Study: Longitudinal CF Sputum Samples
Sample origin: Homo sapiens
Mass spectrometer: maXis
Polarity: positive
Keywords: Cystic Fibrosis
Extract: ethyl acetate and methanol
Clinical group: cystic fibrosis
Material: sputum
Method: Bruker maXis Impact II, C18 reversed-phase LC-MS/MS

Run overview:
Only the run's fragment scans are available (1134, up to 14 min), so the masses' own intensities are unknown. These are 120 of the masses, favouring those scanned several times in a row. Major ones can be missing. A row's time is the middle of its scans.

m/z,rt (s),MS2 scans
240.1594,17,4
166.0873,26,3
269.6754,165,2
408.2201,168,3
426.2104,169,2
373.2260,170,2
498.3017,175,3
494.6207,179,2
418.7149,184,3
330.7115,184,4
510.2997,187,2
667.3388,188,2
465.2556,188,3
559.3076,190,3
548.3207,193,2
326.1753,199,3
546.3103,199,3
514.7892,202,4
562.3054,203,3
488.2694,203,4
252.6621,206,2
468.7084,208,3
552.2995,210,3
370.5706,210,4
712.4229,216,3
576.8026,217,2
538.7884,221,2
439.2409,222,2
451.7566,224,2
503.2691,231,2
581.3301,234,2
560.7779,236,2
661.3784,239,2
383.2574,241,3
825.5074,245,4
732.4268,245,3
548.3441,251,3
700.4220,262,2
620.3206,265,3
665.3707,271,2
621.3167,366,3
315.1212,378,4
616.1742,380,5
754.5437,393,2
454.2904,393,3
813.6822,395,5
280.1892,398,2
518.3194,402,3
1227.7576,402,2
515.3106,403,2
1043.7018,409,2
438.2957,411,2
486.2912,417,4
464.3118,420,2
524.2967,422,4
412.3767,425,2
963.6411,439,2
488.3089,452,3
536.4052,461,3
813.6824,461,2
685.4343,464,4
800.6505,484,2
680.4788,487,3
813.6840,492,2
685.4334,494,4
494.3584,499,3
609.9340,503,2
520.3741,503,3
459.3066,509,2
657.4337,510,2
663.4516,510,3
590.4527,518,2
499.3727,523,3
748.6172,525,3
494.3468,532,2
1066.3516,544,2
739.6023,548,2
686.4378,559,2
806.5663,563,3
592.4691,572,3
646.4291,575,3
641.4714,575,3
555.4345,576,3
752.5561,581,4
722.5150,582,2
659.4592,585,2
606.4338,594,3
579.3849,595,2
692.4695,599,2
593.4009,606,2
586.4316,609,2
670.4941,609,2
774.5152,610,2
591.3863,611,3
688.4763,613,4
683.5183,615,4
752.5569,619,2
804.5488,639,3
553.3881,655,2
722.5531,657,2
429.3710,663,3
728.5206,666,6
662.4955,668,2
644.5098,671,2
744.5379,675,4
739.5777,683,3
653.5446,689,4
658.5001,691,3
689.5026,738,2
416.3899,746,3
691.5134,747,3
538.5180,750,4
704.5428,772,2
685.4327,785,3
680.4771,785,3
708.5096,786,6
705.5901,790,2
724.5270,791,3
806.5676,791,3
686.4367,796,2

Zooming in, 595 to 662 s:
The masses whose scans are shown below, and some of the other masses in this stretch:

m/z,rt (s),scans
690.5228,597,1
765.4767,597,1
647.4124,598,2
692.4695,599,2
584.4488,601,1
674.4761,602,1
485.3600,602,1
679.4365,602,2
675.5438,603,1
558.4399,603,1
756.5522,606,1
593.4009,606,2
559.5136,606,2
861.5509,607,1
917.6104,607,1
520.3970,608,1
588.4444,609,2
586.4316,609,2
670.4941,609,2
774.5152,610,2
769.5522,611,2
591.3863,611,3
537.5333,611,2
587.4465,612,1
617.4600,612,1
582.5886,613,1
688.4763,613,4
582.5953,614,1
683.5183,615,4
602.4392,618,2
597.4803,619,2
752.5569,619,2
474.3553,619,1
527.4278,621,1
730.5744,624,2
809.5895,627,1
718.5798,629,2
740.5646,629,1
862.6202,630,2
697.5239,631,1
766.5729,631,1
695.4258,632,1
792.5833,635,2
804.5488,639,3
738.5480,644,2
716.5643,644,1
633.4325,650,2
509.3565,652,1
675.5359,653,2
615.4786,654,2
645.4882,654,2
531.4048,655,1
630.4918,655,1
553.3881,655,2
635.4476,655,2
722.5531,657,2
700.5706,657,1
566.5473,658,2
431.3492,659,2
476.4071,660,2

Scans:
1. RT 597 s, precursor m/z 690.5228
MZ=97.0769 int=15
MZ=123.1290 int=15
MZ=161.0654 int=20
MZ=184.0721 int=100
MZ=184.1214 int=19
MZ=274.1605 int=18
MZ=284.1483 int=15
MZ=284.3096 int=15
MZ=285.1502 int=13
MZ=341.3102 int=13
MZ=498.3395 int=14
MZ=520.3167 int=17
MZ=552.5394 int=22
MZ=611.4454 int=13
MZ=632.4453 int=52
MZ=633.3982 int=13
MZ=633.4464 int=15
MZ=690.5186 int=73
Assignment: Ion formula probably C37H74N2O7P+. The selected precursor is its M+1 isotope peak.

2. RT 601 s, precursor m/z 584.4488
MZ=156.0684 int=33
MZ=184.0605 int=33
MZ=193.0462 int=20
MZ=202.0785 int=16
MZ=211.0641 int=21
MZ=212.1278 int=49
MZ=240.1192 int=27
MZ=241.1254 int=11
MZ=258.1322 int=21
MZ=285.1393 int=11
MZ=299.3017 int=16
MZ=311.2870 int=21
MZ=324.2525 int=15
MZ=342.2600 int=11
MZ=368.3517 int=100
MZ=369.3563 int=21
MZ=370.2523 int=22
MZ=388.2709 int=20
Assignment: Ion formula probably C33H62NO7+.

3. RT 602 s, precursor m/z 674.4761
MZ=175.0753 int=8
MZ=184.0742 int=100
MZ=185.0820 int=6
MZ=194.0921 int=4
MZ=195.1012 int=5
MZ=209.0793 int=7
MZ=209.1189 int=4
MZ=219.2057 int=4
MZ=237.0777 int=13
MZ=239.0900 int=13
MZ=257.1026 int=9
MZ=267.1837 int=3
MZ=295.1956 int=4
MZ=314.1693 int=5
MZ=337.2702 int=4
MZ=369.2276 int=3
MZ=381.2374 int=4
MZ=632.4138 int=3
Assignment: phosphatidylcholine; PC 28:2; C36H68NO8P; [M+H]+.

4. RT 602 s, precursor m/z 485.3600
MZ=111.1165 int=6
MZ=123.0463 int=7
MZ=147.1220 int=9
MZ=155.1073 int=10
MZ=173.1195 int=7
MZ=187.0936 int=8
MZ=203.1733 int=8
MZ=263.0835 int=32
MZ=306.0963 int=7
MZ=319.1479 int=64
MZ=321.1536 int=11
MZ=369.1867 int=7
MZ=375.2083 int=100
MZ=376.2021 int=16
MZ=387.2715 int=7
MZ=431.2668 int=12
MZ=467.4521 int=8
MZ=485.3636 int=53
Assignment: Ion formula probably C31H49O4+. This scan alone may not settle the call. Much of the strong signal is not assigned to this ion.

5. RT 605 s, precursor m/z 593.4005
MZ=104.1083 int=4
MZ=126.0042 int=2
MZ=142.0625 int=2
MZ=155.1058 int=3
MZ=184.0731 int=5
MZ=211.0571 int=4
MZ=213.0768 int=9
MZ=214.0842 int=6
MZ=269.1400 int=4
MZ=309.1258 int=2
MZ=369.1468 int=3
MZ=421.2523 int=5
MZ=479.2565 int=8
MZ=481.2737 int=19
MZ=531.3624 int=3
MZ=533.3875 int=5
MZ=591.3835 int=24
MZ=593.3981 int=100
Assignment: Ion formula probably C32H58NaO8+. This scan alone may not settle the call.
Chance of each structure for C32H58O8 [M+Na]+:
- tris(2-ethylhexyl) 2-acetyloxypropane-1,2,3-tricarboxylate, CCCCC(CC)COC(=O)CC(CC(=O)OCC(CC)CCCC)(OC(C)=O)C(=O)OCC(CC)CCCC, p=27%
- other, p=73%

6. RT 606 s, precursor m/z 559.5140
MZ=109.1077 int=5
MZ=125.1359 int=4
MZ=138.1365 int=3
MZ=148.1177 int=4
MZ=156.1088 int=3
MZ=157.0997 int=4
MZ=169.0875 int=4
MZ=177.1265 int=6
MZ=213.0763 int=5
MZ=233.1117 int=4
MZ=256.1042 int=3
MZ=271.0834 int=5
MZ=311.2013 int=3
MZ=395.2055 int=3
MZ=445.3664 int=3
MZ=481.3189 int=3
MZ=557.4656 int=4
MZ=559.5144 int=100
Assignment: Ion formula probably C34H68N2NaO2+. This ion alone may not settle the call.

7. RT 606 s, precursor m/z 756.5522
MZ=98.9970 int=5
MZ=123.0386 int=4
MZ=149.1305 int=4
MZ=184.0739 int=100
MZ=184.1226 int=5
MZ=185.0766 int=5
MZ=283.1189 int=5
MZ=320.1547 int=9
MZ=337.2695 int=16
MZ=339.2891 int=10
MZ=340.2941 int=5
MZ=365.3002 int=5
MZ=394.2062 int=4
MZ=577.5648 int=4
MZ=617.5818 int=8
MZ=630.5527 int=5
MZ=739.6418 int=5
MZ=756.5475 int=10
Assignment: Lipid: PC 34:3 (C42H78NO8P, [M+H]+).

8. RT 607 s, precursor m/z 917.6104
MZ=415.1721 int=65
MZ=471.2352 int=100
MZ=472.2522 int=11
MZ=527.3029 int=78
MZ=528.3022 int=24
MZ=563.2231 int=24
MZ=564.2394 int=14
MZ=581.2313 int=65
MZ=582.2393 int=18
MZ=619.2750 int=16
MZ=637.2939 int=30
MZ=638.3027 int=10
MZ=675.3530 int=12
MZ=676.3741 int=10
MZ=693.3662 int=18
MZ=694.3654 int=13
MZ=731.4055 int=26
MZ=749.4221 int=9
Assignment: [M+H]+ of C56H84O10; best candidate, uncertain: CC(C)(C)c1cc(CCC(=O)OCC(CO)(COC(=O)CCc2cc(C(C)(C)C)c(O)c(C(C)(C)C)c2)COC(=O)CCc2cc(C(C)(C)C)c(O)c(C(C)(C)C)c2)cc(C(C)(C)C)c1O. This scan alone may not settle the call.
Chance of each structure for C56H84O10 [M+H]+:
- CC(C)(C)c1cc(CCC(=O)OCC(CO)(COC(=O)CCc2cc(C(C)(C)C)c(O)c(C(C)(C)C)c2)COC(=O)CCc2cc(C(C)(C)C)c(O)c(C(C)(C)C)c2)cc(C(C)(C)C)c1O, p=60%
- other, p=40%

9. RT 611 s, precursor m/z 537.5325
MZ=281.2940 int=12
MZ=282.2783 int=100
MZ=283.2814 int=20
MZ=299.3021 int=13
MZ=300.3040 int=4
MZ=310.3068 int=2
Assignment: [M+H]+ of C34H68N2O2; a weak lead is N-[2-(hexadecanoylamino)ethyl]hexadecanamide, CCCCCCCCCCCCCCCC(=O)NCCNC(=O)CCCCCCCCCCCCCCC or something close to it. Class: Fatty Acyls.

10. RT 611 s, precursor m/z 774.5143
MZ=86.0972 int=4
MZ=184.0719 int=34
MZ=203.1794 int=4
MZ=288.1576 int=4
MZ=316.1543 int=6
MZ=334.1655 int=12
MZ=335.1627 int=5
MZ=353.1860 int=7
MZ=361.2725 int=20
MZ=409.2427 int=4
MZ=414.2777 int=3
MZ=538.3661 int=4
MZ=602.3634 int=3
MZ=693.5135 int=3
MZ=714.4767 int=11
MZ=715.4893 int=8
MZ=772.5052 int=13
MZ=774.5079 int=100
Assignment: Low-mass fragments fit 86.0972 C5H12N+.

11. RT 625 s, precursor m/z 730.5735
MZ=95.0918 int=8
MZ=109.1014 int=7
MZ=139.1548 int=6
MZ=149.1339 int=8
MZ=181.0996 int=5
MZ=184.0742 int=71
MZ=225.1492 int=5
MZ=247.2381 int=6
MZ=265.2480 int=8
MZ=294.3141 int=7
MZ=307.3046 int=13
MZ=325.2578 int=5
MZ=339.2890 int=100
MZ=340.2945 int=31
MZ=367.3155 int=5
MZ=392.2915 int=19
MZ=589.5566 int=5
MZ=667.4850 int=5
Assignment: The ion is C41H81NO7P+.

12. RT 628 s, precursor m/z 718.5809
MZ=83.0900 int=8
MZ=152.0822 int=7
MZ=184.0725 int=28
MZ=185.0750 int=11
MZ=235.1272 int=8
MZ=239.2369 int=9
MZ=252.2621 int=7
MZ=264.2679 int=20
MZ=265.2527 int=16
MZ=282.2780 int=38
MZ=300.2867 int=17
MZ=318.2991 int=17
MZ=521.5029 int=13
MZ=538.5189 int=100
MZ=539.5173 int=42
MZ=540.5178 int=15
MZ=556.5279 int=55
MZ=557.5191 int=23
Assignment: Precursor loses C6H10O5 to 556.5279, C6H12O6 to 538.5189. Ion C40H80NO9+, likely [M+H]+ of C40H79NO9; structure open.

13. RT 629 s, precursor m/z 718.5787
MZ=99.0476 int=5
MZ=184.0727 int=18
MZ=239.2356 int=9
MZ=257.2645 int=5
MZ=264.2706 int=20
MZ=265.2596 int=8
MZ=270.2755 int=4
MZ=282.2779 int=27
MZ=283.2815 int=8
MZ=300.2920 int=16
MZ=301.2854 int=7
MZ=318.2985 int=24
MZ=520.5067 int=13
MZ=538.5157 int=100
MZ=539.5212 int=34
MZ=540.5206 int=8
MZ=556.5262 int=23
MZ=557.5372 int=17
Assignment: Ion C40H80NO9+, likely [M+H]+ of C40H79NO9; structure open.

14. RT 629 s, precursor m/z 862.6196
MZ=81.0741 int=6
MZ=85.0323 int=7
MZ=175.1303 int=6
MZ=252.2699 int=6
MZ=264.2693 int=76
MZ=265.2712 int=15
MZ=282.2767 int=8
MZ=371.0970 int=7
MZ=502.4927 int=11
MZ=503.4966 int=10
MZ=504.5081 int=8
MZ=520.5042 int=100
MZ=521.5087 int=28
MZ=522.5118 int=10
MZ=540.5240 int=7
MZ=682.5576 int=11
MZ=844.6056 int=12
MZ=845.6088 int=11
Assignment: Precursor loses H2O to 844.6056, C6H12O6 to 682.5576. A weak lead: Hex2Cer 34:1;O2, C46H87NO13, [M+H]+.

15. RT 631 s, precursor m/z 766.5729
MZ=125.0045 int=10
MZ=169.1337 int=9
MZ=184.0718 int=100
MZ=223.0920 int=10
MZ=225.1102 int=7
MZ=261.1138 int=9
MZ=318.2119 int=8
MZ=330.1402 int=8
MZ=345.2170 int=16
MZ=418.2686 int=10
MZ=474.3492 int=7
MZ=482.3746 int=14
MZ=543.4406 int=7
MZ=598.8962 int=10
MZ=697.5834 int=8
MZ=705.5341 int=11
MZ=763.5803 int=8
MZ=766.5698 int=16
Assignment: The ion is C44H81NO7P+.

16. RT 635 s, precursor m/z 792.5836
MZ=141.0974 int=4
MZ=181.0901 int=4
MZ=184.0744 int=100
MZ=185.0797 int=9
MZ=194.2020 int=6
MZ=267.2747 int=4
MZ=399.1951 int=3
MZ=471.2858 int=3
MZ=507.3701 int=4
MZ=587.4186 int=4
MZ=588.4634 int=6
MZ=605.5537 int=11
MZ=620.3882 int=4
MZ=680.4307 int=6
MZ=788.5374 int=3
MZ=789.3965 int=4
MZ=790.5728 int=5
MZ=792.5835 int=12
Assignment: [M+H]+ of PC O-38:6, C46H82NO7P (rule-based lipid annotation).

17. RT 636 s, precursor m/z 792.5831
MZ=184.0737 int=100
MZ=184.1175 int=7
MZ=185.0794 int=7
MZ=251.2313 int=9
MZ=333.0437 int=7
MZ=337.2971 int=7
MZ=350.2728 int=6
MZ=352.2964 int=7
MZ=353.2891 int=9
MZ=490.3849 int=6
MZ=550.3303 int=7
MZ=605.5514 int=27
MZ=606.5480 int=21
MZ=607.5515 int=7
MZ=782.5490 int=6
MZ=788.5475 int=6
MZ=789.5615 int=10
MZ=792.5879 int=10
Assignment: Lipid: PC O-38:6 (C46H82NO7P, [M+H]+).

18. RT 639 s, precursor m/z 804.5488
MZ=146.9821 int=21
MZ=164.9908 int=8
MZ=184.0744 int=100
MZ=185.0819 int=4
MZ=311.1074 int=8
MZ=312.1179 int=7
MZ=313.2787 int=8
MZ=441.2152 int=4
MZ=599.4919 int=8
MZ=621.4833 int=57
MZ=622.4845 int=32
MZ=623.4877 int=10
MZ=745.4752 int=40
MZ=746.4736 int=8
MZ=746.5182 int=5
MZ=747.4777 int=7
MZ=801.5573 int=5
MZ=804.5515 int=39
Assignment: The ion is C44H80NNaO8P+. Class: Glycerophospholipids.

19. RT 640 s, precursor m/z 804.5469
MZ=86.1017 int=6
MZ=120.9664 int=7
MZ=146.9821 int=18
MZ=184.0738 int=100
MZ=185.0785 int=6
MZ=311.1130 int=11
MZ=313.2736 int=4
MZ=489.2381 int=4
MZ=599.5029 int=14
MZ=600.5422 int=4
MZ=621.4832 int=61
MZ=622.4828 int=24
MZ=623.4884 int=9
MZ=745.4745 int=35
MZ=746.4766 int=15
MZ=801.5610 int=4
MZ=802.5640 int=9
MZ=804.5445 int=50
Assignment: The ion is C44H80NNaO8P+.

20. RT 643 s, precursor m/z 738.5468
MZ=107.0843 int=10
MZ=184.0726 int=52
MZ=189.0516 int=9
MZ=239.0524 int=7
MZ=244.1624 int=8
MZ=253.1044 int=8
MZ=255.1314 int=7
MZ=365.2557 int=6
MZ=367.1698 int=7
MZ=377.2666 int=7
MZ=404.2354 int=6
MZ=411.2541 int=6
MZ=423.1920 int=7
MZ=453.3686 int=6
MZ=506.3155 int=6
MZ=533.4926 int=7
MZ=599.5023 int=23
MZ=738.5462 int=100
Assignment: A weak lead: PC O-34:5, C42H76NO7P, [M+H]+. This scan alone may not settle the call.

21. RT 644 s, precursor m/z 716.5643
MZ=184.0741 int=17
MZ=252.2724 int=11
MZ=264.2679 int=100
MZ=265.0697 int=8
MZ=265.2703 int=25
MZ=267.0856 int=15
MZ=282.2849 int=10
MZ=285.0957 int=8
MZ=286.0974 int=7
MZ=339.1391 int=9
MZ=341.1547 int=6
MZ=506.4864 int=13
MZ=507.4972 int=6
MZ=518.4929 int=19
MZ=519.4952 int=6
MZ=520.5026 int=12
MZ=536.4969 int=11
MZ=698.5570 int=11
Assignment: Precursor loses H2O to 698.5570. Ion C40H78NO9+, likely [M+H]+ of C40H77NO9; structure open.

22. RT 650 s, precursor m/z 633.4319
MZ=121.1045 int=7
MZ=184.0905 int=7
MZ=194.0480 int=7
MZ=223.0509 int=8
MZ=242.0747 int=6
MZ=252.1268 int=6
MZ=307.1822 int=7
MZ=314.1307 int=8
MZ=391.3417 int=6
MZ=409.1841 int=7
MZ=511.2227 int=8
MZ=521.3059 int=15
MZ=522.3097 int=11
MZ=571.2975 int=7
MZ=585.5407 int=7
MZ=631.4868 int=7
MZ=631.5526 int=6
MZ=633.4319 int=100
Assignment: Ion formula probably C35H62NaO8+.

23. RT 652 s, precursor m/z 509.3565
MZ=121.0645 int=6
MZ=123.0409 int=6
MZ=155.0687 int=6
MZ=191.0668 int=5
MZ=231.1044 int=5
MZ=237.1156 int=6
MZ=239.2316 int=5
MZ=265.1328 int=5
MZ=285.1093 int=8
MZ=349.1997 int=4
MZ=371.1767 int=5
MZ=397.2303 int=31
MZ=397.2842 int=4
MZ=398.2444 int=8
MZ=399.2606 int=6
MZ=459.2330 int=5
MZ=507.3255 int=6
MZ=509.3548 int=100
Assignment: Tentative formulas, best first: C28H49N2O6+, score 0.12.

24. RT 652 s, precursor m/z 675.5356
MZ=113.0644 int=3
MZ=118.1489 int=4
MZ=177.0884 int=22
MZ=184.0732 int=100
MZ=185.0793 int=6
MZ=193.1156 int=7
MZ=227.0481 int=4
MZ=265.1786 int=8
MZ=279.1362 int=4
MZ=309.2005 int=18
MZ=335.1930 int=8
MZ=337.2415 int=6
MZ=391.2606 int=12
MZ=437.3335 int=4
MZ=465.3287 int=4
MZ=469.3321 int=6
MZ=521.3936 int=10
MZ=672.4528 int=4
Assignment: A weak lead: SM 32:1;O2, C37H75N2O6P, [M+H]+. This scan alone may not settle the call.

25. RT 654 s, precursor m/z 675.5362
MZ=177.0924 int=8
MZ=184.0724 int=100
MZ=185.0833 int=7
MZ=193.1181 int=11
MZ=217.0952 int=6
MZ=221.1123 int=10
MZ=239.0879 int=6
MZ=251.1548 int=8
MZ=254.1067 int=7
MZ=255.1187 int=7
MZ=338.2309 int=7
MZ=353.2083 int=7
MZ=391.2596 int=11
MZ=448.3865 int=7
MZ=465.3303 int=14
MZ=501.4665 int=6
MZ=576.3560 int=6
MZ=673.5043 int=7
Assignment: A weak lead: SM 32:1;O2, C37H75N2O6P, [M+H]+.

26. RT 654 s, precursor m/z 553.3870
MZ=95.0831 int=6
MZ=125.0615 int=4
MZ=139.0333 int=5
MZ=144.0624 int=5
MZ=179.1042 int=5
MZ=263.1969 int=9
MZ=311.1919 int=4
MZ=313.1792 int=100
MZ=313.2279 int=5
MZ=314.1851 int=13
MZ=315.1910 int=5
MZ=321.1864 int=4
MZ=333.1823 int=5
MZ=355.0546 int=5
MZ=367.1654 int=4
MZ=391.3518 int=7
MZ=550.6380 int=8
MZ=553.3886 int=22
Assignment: Ion formula probably C30H58NaO5S+. This scan alone may not settle the call.
Chance of each structure for C30H58O5S [M+Na]+:
- Didodecyl 3,3'-sulphinylbispropionate, CCCCCCCCCCCCOC(=O)CC[S+]([O-])CCC(=O)OCCCCCCCCCCCC, p=24%
- other, p=76%

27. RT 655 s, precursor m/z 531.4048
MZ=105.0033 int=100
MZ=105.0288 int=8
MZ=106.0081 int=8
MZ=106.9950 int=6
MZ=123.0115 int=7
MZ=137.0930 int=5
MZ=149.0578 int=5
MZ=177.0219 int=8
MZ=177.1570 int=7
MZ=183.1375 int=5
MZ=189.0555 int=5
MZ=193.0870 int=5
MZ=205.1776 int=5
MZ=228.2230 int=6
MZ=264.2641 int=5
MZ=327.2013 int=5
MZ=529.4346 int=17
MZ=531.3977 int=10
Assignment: Ion formula probably C30H59O5S+. Much of the strong signal is not assigned to this ion.

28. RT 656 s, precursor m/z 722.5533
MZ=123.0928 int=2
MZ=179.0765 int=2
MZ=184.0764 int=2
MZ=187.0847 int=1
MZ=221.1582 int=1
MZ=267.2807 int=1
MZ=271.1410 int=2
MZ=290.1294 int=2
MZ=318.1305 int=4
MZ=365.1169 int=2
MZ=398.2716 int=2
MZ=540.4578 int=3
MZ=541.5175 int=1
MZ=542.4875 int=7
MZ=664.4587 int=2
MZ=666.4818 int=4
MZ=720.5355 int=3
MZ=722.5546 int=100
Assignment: Precursor loses C6H12O6 to 542.4875. The ion is C40H77NNaO8+. This ion alone may not settle the call.

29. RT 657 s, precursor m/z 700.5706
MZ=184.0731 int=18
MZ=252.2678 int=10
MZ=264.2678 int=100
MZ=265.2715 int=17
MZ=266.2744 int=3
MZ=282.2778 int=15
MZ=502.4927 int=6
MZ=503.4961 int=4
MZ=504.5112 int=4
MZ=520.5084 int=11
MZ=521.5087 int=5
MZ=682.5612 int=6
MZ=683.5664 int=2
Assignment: HexCer 18:1;O2/16:0, C40H77NO8, [M+H]+; hexosylceramide by its class-specific fragments.

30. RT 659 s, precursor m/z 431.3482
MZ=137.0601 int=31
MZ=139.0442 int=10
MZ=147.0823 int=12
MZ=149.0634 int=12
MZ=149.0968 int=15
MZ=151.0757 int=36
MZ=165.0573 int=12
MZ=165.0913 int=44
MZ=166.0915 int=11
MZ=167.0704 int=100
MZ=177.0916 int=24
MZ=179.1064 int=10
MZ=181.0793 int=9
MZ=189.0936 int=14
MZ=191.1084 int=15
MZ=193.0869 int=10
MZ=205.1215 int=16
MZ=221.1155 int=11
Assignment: Ion formula probably C28H47O3+. This scan alone may not settle the call.

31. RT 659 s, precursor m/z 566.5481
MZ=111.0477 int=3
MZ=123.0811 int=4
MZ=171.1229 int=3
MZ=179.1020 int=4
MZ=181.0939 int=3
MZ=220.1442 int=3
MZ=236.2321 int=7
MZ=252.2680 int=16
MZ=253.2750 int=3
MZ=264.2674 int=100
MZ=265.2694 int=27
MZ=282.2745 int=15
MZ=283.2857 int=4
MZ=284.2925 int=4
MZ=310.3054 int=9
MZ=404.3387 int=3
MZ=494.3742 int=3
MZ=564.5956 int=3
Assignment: A weak lead: Cer 36:1;O2, C36H71NO3, [M+H]+.

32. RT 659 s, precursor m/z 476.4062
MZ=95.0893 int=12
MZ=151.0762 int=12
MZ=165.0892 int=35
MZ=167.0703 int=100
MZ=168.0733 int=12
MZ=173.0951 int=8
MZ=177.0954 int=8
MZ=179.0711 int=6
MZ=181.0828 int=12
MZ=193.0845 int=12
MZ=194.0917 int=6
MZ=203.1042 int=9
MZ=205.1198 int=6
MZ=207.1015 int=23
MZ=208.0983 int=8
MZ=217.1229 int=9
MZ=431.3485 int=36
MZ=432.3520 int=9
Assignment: Precursor loses C2H7N to 431.3485. Ion formula probably C30H54NO3+. This scan alone may not settle the call.

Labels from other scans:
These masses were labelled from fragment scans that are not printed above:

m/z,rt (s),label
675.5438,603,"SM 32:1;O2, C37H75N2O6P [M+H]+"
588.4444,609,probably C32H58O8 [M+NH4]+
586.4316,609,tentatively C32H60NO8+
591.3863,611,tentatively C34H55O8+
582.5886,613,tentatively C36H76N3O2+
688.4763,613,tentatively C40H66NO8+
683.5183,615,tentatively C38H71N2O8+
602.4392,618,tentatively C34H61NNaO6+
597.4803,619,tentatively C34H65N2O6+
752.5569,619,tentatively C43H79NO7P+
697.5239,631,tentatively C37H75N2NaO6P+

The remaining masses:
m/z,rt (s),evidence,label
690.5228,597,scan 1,perhaps an isotope peak of C37H74N2O7P+
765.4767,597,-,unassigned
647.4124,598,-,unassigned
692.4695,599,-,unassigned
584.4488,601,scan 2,tentatively C33H62NO7+
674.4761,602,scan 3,"PC 28:2, C36H68NO8P [M+H]+"
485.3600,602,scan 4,tentatively C31H49O4+ (the spectrum may be mixed)
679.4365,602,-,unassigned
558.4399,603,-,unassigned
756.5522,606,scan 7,"PC 34:3, C42H78NO8P [M+H]+"
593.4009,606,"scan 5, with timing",probably [M+Na]+ of the molecule that gives 588.4444 (C32H58O8)
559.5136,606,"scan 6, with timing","probably [M+Na]+ of the molecule that gives 537.5333 (tentatively N-[2-(hexadecanoylamino)ethyl]hexadecanamide or an isomer), usually a lab contaminant"
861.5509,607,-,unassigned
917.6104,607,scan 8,"tentatively CC(C)(C)c1cc(CCC(=O)OCC(CO)(COC(=O)CCc2cc(C(C)(C)C)c(O)c(C(C)(C)C)c2)COC(=O)CCc2cc(C(C)(C)C)c(O)c(C(C)(C)C)c2)cc(C(C)(C)C)c1O, C56H84O10 [M+H]+, usually a lab contaminant"
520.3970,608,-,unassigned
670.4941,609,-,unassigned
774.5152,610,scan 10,unassigned
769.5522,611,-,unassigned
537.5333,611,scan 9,"tentatively N-[2-(hexadecanoylamino)ethyl]hexadecanamide or an isomer, C34H68N2O2 [M+H]+, usually a lab contaminant"
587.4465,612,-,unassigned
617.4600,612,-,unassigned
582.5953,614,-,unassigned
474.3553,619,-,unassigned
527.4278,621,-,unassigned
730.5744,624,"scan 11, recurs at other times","C41H81NO7P+ (perhaps background, or a peak's tail)"
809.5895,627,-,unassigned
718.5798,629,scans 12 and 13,probably C40H79NO9 [M+H]+
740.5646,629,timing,probably [M+Na]+ of the molecule that gives 718.5798 (C40H79NO9)
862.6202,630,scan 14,"tentatively Hex2Cer 34:1;O2, C46H87NO13 [M+H]+"
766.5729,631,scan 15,C44H81NO7P+
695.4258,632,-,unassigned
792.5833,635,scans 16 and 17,"PC O-38:6, C46H82NO7P [M+H]+"
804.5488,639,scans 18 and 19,C44H80NNaO8P+
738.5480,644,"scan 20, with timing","tentatively PC O-34:5, C42H76NO7P [M+H]+, though it may just be [M+Na]+ of the molecule that gives 716.5643 (C40H77NO9)"
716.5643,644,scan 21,probably C40H77NO9 [M+H]+
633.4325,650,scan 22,tentatively C35H62NaO8+
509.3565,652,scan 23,unassigned
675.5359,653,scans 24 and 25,"tentatively SM 32:1;O2, C37H75N2O6P [M+H]+"
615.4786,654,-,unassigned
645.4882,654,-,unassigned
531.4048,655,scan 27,tentatively C30H59O5S+ (the spectrum may be mixed)
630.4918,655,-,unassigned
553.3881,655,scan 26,tentatively C30H58NaO5S+
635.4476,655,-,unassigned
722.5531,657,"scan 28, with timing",probably [M+Na]+ of the molecule that gives 700.5706 (HexCer 18:1;O2/16:0)
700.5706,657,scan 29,"HexCer 18:1;O2/16:0, C40H77NO8 [M+H]+"
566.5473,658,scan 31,"tentatively Cer 36:1;O2, C36H71NO3 [M+H]+"
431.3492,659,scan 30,tentatively C28H47O3+
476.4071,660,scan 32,tentatively C30H54NO3+

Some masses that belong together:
- At 609 s, 2 masses probably come from one molecule, C32H58O8: 588.4444 [M+NH4]+ and 593.4009 [M+Na]+.
- At 611 s, 2 masses probably come from one molecule, tentatively N-[2-(hexadecanoylamino)ethyl]hexadecanamide or an isomer (C34H68N2O2), usually a lab contaminant: 537.5333 [M+H]+ and 559.5136 [M+Na]+.
- At 629 s, 2 masses probably come from one molecule, C40H79NO9: 718.5798 [M+H]+ and 740.5646 [M+Na]+.
- At 657 s, 2 masses probably come from one molecule, HexCer 18:1;O2/16:0 (C40H77NO8): 700.5706 [M+H]+ and 722.5531 [M+Na]+.